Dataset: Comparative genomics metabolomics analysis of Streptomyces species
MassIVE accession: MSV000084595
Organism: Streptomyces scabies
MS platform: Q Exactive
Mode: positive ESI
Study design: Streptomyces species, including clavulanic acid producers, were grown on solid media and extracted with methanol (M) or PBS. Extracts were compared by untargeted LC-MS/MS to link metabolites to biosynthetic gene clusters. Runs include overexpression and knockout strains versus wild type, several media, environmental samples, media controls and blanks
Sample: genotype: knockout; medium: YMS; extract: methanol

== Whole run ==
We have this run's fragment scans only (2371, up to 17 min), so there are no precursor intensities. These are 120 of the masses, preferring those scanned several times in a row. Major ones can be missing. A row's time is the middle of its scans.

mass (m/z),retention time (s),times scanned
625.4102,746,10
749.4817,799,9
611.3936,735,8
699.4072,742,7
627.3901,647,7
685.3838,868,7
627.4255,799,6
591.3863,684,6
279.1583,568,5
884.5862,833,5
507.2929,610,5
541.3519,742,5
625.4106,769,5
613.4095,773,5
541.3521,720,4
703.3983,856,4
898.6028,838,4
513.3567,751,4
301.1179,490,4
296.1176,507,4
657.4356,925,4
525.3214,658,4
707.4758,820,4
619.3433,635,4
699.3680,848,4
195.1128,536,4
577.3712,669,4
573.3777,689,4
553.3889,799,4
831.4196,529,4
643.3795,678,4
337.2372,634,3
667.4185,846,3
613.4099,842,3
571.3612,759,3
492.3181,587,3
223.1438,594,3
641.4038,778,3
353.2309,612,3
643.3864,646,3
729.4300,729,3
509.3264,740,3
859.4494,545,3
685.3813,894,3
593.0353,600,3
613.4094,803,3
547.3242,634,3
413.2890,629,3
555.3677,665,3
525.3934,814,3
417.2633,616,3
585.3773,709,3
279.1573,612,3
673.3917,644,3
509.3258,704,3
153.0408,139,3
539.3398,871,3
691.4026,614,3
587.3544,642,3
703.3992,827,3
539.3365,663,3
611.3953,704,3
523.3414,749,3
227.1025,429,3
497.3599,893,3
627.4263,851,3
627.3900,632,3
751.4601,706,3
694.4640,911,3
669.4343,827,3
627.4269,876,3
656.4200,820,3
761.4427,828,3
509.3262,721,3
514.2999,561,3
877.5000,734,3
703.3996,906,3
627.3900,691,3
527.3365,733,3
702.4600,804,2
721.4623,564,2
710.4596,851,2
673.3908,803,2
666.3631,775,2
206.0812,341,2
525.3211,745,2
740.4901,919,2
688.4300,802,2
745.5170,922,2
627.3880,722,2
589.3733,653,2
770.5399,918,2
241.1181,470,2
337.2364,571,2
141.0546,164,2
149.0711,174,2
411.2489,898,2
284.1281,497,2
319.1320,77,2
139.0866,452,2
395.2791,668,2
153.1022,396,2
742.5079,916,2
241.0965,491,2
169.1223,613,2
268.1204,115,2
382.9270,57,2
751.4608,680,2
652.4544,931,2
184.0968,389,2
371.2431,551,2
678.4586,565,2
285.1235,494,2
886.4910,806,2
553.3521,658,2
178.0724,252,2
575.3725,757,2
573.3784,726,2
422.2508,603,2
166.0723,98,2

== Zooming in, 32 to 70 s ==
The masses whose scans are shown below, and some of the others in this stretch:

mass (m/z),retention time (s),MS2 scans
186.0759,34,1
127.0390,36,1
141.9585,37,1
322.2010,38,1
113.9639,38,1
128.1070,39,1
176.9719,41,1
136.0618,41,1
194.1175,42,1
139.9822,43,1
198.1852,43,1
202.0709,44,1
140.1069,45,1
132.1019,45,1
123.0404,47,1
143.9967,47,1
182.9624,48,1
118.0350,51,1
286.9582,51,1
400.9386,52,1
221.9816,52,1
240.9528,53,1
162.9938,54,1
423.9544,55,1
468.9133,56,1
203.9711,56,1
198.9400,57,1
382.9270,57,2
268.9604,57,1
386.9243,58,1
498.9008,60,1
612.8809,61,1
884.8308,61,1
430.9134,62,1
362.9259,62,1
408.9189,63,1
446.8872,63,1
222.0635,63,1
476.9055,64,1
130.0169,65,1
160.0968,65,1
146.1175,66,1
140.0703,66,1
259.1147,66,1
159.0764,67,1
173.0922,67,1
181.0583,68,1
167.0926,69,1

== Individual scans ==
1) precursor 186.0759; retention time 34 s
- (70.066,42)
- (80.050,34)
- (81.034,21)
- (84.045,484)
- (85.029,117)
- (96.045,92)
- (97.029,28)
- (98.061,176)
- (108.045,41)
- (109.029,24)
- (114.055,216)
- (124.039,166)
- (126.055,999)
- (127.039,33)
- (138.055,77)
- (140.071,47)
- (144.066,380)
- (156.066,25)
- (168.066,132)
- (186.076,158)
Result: The ion is C8H12NO4+.
Peaks:
m/z 70.066 C4H8N+ loss of C4H4O4
m/z 84.045 C4H6NO+ loss of C4H6O3
m/z 85.029 C4H5O2+ loss of C4H7NO2
m/z 96.045 C5H6NO+ loss of C3H6O3
m/z 98.061 C5H8NO+ loss of C3H4O3
m/z 108.045 C6H6NO+ loss of C2H6O3
m/z 114.055 C5H8NO2+ loss of C3H4O2
m/z 124.039 C6H6NO2+ loss of C2H6O2
m/z 126.055 C6H8NO2+ loss of C2H4O2
m/z 138.055 C7H8NO2+ loss of CH4O2
m/z 140.071 C7H10NO2+ loss of CH2O2
m/z 144.066 C6H10NO3+ loss of C2H2O
m/z 168.066 C8H10NO3+ loss of H2O
m/z 186.076 C8H12NO4+ (precursor)

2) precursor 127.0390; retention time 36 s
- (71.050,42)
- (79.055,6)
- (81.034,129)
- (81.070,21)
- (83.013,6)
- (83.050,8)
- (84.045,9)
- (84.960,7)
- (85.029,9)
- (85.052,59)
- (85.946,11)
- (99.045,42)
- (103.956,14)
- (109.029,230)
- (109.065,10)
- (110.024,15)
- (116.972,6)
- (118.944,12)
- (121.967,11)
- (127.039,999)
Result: The ion is C6H7O3+.
Peaks:
m/z 71.050 C4H7O+ loss of C2O2
m/z 81.034 C5H5O+ loss of CH2O2
m/z 99.045 C5H7O2+ loss of CO
m/z 109.029 C6H5O2+ loss of H2O
m/z 127.039 C6H7O3+ (precursor)

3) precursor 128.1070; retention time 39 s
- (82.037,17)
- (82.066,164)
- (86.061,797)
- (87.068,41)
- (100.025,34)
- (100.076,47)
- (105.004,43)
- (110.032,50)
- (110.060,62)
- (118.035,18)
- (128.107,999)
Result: The ion is C7H14NO+.
Peaks:
m/z 82.066 C5H8N+ loss of C2H6O
m/z 86.061 C4H8NO+ loss of C3H6
m/z 100.076 C5H10NO+ loss of C2H4
m/z 128.107 C7H14NO+ (precursor)

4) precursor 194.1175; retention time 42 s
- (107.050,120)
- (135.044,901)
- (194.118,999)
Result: The ion is C11H16NO2+.
Peaks:
m/z 107.050 C7H7O+ loss of C4H9NO
m/z 135.044 C8H7O2+ loss of C3H9N
m/z 194.118 C11H16NO2+ (precursor)

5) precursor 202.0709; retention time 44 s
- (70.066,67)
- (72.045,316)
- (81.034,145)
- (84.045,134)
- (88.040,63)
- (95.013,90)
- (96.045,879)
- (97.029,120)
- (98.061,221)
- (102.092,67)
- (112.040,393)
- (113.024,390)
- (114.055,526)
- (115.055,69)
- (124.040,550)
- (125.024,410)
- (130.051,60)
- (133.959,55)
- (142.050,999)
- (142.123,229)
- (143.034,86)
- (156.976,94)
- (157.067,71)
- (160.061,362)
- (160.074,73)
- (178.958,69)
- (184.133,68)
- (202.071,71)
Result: The ion is C8H12NO5+.
Peaks:
m/z 70.066 C4H8N+ loss of C4H4O5
m/z 72.045 C3H6NO+ loss of C5H6O4
m/z 81.034 C5H5O+ loss of C3H7NO4
m/z 84.045 C4H6NO+ loss of C4H6O4
m/z 88.040 C3H6NO2+ loss of C5H6O3
m/z 95.013 C5H3O2+ loss of C3H9NO3
m/z 96.045 C5H6NO+ loss of C3H6O4
m/z 97.029 C5H5O2+ loss of C3H7NO3
m/z 98.061 C5H8NO+ loss of C3H4O4
m/z 102.092 C5H12NO+ loss of C3O4
m/z 112.040 C5H6NO2+ loss of C3H6O3
m/z 113.024 C5H5O3+ loss of C3H7NO2
m/z 114.055 C5H8NO2+ loss of C3H4O3
m/z 124.040 C6H6NO2+ loss of C2H6O3
m/z 125.024 C6H5O3+ loss of C2H7NO2
m/z 130.051 C5H8NO3+ loss of C3H4O2
m/z 142.050 C6H8NO3+ loss of C2H4O2
m/z 143.034 C6H7O4+ loss of C2H5NO
m/z 160.061 C6H10NO4+ loss of C2H2O
m/z 202.071 C8H12NO5+ (precursor)

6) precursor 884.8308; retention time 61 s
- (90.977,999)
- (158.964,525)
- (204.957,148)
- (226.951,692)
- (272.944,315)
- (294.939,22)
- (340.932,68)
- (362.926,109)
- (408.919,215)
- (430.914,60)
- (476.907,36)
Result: Likely salt cluster ion: C12H23O24S2PNa7K2+.

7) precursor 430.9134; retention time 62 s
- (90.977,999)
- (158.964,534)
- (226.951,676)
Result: Reads as salt cluster ion.

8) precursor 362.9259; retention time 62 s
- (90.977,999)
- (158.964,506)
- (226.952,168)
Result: Reads as salt cluster ion.

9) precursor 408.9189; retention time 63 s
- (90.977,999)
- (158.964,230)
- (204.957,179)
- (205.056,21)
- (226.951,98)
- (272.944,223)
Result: Reads as inorganic or metal-containing ion.

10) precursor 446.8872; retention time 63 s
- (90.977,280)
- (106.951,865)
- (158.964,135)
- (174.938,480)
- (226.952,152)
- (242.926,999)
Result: Reads as inorganic or metal-containing ion.

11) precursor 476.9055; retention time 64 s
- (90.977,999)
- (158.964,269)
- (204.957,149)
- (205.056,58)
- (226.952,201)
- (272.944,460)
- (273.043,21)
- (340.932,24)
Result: Reads as inorganic or metal-containing ion.

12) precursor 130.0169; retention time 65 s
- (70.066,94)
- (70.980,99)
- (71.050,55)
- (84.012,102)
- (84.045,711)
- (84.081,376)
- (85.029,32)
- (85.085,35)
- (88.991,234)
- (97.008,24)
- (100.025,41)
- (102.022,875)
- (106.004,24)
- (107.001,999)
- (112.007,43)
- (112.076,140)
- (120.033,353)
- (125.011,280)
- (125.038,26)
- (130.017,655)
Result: Neutral losses: CO to 102.022, CH2O2 to 84.012.

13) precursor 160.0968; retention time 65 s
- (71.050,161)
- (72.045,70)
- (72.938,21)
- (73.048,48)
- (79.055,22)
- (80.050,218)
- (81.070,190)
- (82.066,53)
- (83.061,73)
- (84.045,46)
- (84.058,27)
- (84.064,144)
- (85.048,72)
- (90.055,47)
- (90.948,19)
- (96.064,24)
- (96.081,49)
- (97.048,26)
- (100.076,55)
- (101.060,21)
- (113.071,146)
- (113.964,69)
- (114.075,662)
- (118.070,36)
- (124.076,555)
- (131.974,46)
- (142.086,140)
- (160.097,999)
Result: C7H14NO3+; most likely C7H13NO3 as [M+H]+. No structure assigned.
Peaks:
m/z 71.050 C4H7O+ loss of C3H7NO2
m/z 72.045 C3H6NO+ loss of C4H8O2
m/z 80.050 C5H6N+
m/z 81.070 C6H9+ loss of CH5NO3
m/z 82.066 C5H8N+ loss of C2H6O3
m/z 84.045 C4H6NO+ loss of C3H8O2
m/z 90.055 C3H8NO2+ loss of C4H6O
m/z 96.081 C6H10N+ loss of CH2O2 + H2O
m/z 100.076 C5H10NO+ loss of C2H4O2
m/z 124.076 C7H10NO+ loss of 2 H2O
m/z 142.086 C7H12NO2+ loss of H2O
m/z 160.097 C7H14NO3+ (precursor)

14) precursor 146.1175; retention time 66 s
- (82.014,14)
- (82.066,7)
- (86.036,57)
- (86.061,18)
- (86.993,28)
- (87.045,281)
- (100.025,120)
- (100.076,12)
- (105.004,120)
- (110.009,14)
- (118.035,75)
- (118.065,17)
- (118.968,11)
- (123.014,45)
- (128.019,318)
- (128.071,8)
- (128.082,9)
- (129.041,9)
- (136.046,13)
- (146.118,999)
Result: The ion is C7H16NO2+.

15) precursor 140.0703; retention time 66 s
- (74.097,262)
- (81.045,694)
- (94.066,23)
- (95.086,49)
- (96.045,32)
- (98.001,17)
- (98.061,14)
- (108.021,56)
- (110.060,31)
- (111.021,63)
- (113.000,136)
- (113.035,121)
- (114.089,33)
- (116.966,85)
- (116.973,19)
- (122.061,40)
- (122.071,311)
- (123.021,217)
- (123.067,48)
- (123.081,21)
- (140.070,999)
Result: Best ion formula, uncertain: C7H10NO2+.

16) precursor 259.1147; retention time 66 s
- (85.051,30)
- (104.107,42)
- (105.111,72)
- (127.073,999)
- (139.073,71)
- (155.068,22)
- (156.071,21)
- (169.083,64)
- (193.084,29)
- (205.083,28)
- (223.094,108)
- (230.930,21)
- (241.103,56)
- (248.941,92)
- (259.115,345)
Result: Neutral losses: 2 H2O to 223.094, C5H8O4 to 127.073.

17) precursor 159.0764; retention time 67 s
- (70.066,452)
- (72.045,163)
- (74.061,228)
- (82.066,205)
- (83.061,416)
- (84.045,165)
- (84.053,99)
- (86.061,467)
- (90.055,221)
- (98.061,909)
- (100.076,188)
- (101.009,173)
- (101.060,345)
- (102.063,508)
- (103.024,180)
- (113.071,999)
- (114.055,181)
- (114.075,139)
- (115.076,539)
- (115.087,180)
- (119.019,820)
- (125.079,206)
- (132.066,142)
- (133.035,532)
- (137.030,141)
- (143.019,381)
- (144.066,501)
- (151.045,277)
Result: C6H11N2O3+; most likely C6H10N2O3 as [M+H]+. No structure assigned.
Peaks:
m/z 70.066 C4H8N+ loss of C2H3NO3
m/z 72.045 C3H6NO+ loss of C3H5NO2
m/z 74.061 C3H8NO+ loss of C3H3NO2
m/z 82.066 C5H8N+ loss of CH3NO3
m/z 83.061 C4H7N2+ loss of C2H4O3
m/z 84.045 C4H6NO+ loss of C2H5NO2
m/z 86.061 C4H8NO+ loss of C2H3NO2
m/z 90.055 C3H8NO2+ loss of C3H3NO
m/z 98.061 C5H8NO+ loss of CH3NO2
m/z 100.076 C5H10NO+ loss of CHNO2
m/z 101.060 C5H9O2+ loss of CH2N2O
m/z 113.071 C5H9N2O+ loss of CH2O2
m/z 114.055 C5H8NO2+ loss of CH3NO
m/z 115.087 C5H11N2O+ loss of CO2
m/z 132.066 C5H10NO3+ loss of HCN

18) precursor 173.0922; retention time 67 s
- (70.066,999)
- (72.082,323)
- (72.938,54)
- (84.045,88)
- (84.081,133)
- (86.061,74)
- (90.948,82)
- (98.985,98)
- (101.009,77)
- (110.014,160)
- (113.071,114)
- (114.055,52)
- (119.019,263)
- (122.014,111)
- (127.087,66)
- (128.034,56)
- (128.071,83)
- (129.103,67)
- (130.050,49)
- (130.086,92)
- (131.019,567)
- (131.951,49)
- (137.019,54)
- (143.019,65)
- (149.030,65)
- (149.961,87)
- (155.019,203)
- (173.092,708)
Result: C7H13N2O3+; most likely C7H12N2O3 as [M+H]+. No structure assigned.
Peaks:
m/z 70.066 C4H8N+ loss of C3H5NO3
m/z 72.082 C4H10N+ loss of C3H3NO3
m/z 84.045 C4H6NO+ loss of C3H7NO2
m/z 84.081 C5H10N+ loss of C2H3NO3
m/z 86.061 C4H8NO+ loss of C3H5NO2
m/z 113.071 C5H9N2O+ loss of C2H4O2
m/z 114.055 C5H8NO2+ loss of C2H5NO
m/z 127.087 C6H11N2O+ loss of CH2O2
m/z 128.034 C5H6NO3+ loss of C2H7N
m/z 128.071 C6H10NO2+ loss of CH3NO
m/z 129.103 C6H13N2O+ loss of CO2
m/z 130.050 C5H8NO3+ loss of C2H5N
m/z 130.086 C6H12NO2+ loss of HNCO
m/z 173.092 C7H13N2O3+ (precursor)

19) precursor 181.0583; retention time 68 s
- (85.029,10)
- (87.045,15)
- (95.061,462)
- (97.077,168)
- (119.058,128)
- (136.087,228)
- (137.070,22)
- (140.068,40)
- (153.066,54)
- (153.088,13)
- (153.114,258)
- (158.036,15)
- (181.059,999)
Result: Appears at about the same time as scan 17, and together they fit one molecule, C6H10N2O3, as [M+H]+ there and [M+Na]+ here. [M+Na]+ of C6H10N2O3, probably 5-hydroxyectoine, CC1=NC(C(=O)O)C(O)CN1. This ion alone may not settle the call.
Peaks:
m/z 95.061 C5H7N2+ loss of CH3NaO3
m/z 97.077 C5H9N2+ loss of CHNaO3
m/z 119.058 C5H8N2Na+ loss of CH2O3
m/z 137.070 C5H10N2NaO+ loss of CO2
m/z 181.059 C6H10N2NaO3+ (precursor)

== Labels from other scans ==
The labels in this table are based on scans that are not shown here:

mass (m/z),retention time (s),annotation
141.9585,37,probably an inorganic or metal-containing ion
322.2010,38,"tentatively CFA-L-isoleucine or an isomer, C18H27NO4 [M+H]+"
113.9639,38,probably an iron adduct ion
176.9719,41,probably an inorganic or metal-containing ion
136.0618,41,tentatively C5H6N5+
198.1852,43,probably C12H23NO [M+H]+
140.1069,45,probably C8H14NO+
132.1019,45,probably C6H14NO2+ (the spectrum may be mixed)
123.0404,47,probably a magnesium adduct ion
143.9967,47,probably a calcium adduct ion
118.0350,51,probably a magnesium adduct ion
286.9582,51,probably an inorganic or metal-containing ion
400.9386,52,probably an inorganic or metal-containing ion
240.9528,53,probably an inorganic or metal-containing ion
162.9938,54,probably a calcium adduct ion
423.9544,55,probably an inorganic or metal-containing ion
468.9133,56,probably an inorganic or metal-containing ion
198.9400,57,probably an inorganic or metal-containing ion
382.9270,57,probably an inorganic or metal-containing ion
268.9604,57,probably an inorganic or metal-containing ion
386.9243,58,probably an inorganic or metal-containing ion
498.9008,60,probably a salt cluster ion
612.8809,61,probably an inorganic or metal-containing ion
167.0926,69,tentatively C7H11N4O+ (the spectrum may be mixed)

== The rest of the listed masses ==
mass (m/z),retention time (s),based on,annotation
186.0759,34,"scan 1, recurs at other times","C8H12NO4+ (perhaps background, or a peak's tail)"
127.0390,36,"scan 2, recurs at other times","C6H7O3+ (perhaps background, or a peak's tail)"
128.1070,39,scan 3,C7H14NO+
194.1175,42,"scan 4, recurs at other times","C11H16NO2+ (perhaps background, or a peak's tail)"
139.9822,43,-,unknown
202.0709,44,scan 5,C8H12NO5+
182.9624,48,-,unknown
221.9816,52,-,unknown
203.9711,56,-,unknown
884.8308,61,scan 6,probably a salt cluster ion
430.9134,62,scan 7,probably a salt cluster ion
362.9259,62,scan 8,probably a salt cluster ion
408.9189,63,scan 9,probably an inorganic or metal-containing ion
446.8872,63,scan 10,probably an inorganic or metal-containing ion
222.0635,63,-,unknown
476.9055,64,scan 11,probably an inorganic or metal-containing ion
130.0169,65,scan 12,unknown
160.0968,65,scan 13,probably C7H13NO3 [M+H]+
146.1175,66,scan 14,probably C7H16NO2+
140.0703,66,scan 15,tentatively C7H10NO2+
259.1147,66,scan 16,unknown
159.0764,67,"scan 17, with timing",probably [M+H]+ of the molecule that gives 181.0583 (likely 5-hydroxyectoine)
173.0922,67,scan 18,probably C7H12N2O3 [M+H]+
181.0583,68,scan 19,"likely 5-hydroxyectoine, C6H10N2O3 [M+Na]+"

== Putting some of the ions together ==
- At 68 s, 2 masses probably come from one molecule, likely 5-hydroxyectoine (C6H10N2O3): 181.0583 [M+Na]+ and 159.0764 [M+H]+.